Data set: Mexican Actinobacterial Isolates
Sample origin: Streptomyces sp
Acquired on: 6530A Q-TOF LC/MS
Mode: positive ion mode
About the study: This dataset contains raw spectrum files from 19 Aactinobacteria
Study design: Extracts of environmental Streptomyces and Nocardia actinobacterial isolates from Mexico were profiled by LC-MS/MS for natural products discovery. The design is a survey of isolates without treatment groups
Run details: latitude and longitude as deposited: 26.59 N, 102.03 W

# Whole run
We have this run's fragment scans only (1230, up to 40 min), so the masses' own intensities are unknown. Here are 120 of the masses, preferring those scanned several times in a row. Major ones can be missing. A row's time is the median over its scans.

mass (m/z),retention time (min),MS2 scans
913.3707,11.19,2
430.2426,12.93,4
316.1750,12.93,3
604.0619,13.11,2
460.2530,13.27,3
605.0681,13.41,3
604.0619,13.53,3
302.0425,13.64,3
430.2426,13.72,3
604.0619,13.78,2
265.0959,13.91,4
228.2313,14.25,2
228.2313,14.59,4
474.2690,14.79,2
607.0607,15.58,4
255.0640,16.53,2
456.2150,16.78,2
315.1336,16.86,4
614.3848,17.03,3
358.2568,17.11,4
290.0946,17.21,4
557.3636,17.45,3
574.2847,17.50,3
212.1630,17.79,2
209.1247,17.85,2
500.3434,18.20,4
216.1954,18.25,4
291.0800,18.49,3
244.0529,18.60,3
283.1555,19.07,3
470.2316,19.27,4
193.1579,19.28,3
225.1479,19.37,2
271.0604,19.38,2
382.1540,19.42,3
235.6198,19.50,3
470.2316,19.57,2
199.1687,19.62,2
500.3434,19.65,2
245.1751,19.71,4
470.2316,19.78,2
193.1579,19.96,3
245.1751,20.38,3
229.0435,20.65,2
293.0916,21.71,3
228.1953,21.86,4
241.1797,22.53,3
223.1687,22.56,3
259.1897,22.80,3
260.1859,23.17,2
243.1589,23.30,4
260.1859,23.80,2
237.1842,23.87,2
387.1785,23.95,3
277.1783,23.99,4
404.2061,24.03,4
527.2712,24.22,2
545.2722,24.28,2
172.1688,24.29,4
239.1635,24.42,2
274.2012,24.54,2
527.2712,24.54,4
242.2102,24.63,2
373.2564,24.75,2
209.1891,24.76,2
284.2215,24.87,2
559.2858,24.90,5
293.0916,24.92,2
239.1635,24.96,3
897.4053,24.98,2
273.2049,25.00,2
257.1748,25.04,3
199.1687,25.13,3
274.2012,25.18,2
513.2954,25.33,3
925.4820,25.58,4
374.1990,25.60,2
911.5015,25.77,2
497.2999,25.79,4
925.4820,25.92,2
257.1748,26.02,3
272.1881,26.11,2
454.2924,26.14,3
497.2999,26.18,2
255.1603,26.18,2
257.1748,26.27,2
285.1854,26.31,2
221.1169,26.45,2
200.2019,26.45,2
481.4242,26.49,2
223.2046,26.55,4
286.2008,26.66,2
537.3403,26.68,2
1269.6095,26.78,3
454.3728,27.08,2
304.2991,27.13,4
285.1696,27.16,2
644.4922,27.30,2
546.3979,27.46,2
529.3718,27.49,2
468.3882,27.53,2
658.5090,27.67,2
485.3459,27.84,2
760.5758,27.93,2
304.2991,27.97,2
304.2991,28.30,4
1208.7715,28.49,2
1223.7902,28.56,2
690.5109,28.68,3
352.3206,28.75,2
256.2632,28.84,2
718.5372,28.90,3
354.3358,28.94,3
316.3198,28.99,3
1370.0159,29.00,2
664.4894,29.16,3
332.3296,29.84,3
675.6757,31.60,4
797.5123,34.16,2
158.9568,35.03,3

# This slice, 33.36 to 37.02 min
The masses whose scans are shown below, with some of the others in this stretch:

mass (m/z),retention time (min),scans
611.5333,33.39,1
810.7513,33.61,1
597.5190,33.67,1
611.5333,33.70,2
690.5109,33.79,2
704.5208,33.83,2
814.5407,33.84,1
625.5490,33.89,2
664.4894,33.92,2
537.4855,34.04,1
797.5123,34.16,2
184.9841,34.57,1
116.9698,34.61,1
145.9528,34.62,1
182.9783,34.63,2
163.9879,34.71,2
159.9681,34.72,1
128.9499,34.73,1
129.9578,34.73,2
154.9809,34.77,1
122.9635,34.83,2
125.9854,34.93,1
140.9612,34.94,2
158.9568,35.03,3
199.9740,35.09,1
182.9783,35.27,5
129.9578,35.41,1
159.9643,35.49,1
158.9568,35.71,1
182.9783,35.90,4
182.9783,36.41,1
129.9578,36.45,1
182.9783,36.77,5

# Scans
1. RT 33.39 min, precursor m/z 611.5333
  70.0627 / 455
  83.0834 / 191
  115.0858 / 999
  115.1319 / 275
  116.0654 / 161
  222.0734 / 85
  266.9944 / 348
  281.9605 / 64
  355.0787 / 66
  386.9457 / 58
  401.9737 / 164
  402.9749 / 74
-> Ion formula probably C36H71N2O5+.

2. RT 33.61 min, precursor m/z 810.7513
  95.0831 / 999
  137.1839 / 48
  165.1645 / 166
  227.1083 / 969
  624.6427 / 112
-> Ion formula probably C50H100NO6+.

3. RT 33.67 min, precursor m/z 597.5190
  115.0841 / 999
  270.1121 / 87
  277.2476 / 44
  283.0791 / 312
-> The ion is C35H69N2O5+. A better scan would help confirm this.

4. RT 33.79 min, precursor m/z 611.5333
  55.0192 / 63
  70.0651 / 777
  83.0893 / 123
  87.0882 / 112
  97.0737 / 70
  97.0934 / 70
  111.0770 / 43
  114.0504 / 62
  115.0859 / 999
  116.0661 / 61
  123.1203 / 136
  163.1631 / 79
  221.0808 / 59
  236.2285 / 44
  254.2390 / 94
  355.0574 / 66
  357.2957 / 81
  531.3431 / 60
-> Likely formula C36H70N2O5 ([M+H]+, ion C36H71N2O5+). A better scan would help confirm this.
Candidates for C36H70N2O5 [M+H]+, with the chance of each: CCCCCCCCCCCCCCCC(=O)OC(CCCCCCC)CCCCCCC(=O)NC(CCCN)C(=O)O, p=8% | CCCCCCCCCCCCCCCC(=O)OC(CCCCCCCCCCCC)CC(=O)NC(CCCN)C(=O)O (in silico), p=6% | something else, p=86%
Peak formulas, by exact mass: 357.2957 C21H41O4+ | 221.0808 C12H13O4+ | 115.0859 C5H11N2O+ | 70.0651 C4H8N+ | 55.0192 C3H3O+

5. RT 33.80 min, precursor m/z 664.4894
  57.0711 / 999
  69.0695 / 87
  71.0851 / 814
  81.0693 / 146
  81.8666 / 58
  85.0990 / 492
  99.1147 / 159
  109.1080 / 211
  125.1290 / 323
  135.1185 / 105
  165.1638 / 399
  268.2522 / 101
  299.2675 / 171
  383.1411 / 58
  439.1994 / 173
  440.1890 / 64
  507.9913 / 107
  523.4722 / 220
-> Ion formula probably C35H71NO8P+.
Peak formulas, by exact mass: 523.4722 C33H63O4+ | 165.1638 C12H21+ | 135.1185 C10H15+ | 99.1147 C7H15+ | 81.0693 C6H9+ | 71.0851 C5H11+ | 69.0695 C5H9+ | 57.0711 C4H9+

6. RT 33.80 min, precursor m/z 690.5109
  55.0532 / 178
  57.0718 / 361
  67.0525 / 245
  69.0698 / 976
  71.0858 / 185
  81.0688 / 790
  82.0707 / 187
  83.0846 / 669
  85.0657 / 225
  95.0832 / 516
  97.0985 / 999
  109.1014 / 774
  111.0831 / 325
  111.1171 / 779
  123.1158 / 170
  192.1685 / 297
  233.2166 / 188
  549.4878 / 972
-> Fragments are those of a phosphatidylethanolamine. Mass fits PE 32:1, C37H72NO8P, as [M+H]+.
Peak formulas, by exact mass: 549.4878 C35H65O4+ | 123.1158 C9H15+ | 111.1171 C8H15+ | 109.1014 C8H13+ | 85.0657 C5H9O+ | 83.0846 C6H11+ | 81.0688 C6H9+ | 71.0858 C5H11+ | 69.0698 C5H9+ | 67.0525 C5H7+ | 55.0532 C4H7+

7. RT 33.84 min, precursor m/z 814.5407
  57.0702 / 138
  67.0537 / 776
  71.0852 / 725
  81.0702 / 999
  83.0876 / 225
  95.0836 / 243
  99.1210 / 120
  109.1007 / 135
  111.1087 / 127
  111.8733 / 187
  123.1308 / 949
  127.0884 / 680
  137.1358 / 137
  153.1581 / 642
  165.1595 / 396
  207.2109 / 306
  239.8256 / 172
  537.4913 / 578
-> phosphatidylinositol; PI 31:0; C40H77O13P; [M+NH4]+. Sum composition; the individual chains are not resolved.
Peak formulas, by exact mass: 537.4913 C34H65O4+ | 207.2109 C15H27+ | 109.1007 C8H13+ | 95.0836 C7H11+ | 81.0702 C6H9+ | 71.0852 C5H11+ | 67.0537 C5H7+ | 57.0702 C4H9+

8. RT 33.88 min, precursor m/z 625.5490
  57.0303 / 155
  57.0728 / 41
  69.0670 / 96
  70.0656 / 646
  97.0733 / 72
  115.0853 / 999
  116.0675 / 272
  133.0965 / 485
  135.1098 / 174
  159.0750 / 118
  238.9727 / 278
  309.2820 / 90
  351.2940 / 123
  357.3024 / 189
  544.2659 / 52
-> Likely formula C37H72N2O5 ([M+H]+, ion C37H73N2O5+). Class: Carboxylic acids and derivatives. A better scan would help confirm this.
Candidates for C37H72N2O5 [M+H]+, with the chance of each: CCCCCCCCCCCCCCCC(=O)OC(CCCCCCCCCCCCC)CC(=O)NC(CCCN)C(=O)O, p=18% | CCCCCCCCCCCCCCCC(=O)OC(CCCCCCCC)CCCCCCC(=O)NC(CCCN)C(=O)O, p=4% | something else, p=78%
Peak formulas, by exact mass: 357.3024 C21H41O4+ | 309.2820 C20H37O2+ | 159.0750 C6H11N2O3+ | 133.0965 C5H13N2O2+ | 115.0853 C5H11N2O+ | 70.0656 C4H8N+

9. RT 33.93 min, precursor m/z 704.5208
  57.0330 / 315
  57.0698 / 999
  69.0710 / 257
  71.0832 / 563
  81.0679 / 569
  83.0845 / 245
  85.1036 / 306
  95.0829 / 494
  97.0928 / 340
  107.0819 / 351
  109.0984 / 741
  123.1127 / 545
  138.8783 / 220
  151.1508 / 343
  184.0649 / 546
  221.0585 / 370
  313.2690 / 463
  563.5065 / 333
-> [M+H]+ of PE 33:1, C38H74NO8P (rule-based lipid annotation).
Peak formulas, by exact mass: 563.5065 C36H67O4+ | 83.0845 C6H11+ | 81.0679 C6H9+ | 69.0710 C5H9+ | 57.0698 C4H9+ | 57.0330 C3H5O+

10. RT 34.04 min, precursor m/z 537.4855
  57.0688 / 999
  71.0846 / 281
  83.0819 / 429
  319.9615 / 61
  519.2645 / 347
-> Small ions: 71.0846 C5H11+, 57.0688 C4H9+.

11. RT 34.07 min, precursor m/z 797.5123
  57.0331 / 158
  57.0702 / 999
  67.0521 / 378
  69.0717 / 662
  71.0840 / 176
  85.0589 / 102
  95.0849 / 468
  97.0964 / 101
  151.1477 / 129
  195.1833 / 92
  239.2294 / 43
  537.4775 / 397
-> Likely the lipid PI 31:0 (C40H77O13P, [M+H]+). A better scan would help confirm this.
Peak formulas, by exact mass: 151.1477 C11H19+ | 95.0849 C7H11+ | 71.0840 C5H11+ | 69.0717 C5H9+ | 57.0702 C4H9+ | 57.0331 C3H5O+

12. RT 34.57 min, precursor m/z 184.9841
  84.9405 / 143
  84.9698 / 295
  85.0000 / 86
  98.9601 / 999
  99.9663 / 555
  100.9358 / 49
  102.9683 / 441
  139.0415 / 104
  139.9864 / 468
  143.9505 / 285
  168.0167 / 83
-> Likely inorganic or metal-containing ion. A better scan would help confirm this.

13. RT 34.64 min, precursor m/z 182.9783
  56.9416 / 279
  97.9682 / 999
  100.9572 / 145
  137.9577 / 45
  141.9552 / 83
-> Likely inorganic or metal-containing ion.

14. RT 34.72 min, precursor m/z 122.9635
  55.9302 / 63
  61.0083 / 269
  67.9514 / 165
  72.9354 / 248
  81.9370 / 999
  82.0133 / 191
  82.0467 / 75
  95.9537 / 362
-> Likely inorganic or metal-containing ion.

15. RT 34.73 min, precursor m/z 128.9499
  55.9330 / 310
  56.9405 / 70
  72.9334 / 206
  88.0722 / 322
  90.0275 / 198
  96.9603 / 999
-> Likely formula C2H2Cl2O2 ([M+H]+, ion C2H3Cl2O2+). Much of the strong signal is not assigned to this ion.

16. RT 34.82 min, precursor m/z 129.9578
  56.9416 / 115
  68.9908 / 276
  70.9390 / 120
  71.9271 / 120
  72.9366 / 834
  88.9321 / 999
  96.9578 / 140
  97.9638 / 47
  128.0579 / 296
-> Likely iron adduct ion: FeH2N4O+.

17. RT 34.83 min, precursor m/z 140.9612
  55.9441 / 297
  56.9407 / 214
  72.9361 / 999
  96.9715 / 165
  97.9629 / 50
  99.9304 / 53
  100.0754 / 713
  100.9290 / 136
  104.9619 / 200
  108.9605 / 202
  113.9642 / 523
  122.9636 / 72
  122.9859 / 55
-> Likely inorganic or metal-containing ion.

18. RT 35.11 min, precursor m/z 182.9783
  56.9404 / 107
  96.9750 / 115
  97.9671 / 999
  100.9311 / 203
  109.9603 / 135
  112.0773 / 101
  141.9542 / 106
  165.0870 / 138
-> Likely inorganic or metal-containing ion.

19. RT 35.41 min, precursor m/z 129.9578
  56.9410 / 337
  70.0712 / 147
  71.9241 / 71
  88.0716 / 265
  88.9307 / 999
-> Likely inorganic or metal-containing ion.

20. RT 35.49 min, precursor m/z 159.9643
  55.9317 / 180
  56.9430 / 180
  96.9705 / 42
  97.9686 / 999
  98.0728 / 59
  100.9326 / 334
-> Likely inorganic or metal-containing ion.

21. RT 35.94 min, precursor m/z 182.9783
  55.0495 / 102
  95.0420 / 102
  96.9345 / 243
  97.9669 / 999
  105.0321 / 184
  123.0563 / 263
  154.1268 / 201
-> Likely inorganic or metal-containing ion. A better scan would help confirm this.

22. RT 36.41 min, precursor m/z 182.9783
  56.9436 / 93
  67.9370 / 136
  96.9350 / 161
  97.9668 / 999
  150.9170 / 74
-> Likely inorganic or metal-containing ion. A better scan would help confirm this.

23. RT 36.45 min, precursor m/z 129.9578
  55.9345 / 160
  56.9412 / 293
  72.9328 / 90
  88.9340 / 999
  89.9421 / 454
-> Likely inorganic or metal-containing ion.

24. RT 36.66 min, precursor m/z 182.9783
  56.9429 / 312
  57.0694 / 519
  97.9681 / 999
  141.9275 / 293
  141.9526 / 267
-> Likely inorganic or metal-containing ion.

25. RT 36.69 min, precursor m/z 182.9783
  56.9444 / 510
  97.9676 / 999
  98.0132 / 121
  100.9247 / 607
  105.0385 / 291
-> Likely inorganic or metal-containing ion.

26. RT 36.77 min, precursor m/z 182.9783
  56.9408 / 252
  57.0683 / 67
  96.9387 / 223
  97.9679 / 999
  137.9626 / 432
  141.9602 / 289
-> Likely inorganic or metal-containing ion.

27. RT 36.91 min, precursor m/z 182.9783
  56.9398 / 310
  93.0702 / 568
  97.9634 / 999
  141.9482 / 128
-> Likely inorganic or metal-containing ion. A better scan would help confirm this.

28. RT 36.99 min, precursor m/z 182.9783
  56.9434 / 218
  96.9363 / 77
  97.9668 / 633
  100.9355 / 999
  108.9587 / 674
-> Likely inorganic or metal-containing ion.

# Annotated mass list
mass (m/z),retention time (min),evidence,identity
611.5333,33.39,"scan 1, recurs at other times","tentatively C36H71N2O5+ (perhaps background, or a peak's tail)"
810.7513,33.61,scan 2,tentatively C50H100NO6+
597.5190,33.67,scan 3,probably C35H69N2O5+
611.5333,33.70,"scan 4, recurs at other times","probably C36H70N2O5 [M+H]+ (perhaps background, or a peak's tail)"
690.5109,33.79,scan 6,"PE 32:1, C37H72NO8P [M+H]+"
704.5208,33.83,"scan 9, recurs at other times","PE 33:1, C38H74NO8P [M+H]+ (perhaps background, or a peak's tail)"
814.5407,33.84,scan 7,"PI 31:0, C40H77O13P [M+NH4]+"
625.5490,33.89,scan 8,probably C37H72N2O5 [M+H]+
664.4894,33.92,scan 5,tentatively C35H71NO8P+
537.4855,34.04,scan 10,not assigned
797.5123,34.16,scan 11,"likely PI 31:0, C40H77O13P [M+H]+"
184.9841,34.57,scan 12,probably an inorganic or metal-containing ion
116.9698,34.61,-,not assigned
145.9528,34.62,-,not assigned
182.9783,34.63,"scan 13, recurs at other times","probably an inorganic or metal-containing ion (perhaps background, or a peak's tail)"
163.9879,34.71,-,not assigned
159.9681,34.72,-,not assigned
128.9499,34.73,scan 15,probably C2H2Cl2O2 [M+H]+ (the spectrum may be mixed)
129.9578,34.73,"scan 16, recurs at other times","probably an iron adduct ion (perhaps background, or a peak's tail)"
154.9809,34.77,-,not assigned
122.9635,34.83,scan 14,probably an inorganic or metal-containing ion
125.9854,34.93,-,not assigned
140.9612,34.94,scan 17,probably an inorganic or metal-containing ion
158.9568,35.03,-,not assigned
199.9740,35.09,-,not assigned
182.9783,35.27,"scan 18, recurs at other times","probably an inorganic or metal-containing ion (perhaps background, or a peak's tail)"
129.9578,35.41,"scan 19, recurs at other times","probably an inorganic or metal-containing ion (perhaps background, or a peak's tail)"
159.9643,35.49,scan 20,probably an inorganic or metal-containing ion
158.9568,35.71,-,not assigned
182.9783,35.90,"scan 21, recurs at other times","probably an inorganic or metal-containing ion (perhaps background, or a peak's tail)"
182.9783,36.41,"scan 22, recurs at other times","probably an inorganic or metal-containing ion (perhaps background, or a peak's tail)"
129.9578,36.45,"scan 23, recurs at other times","probably an inorganic or metal-containing ion (perhaps background, or a peak's tail)"
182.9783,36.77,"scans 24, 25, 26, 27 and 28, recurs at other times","probably an inorganic or metal-containing ion (perhaps background, or a peak's tail)"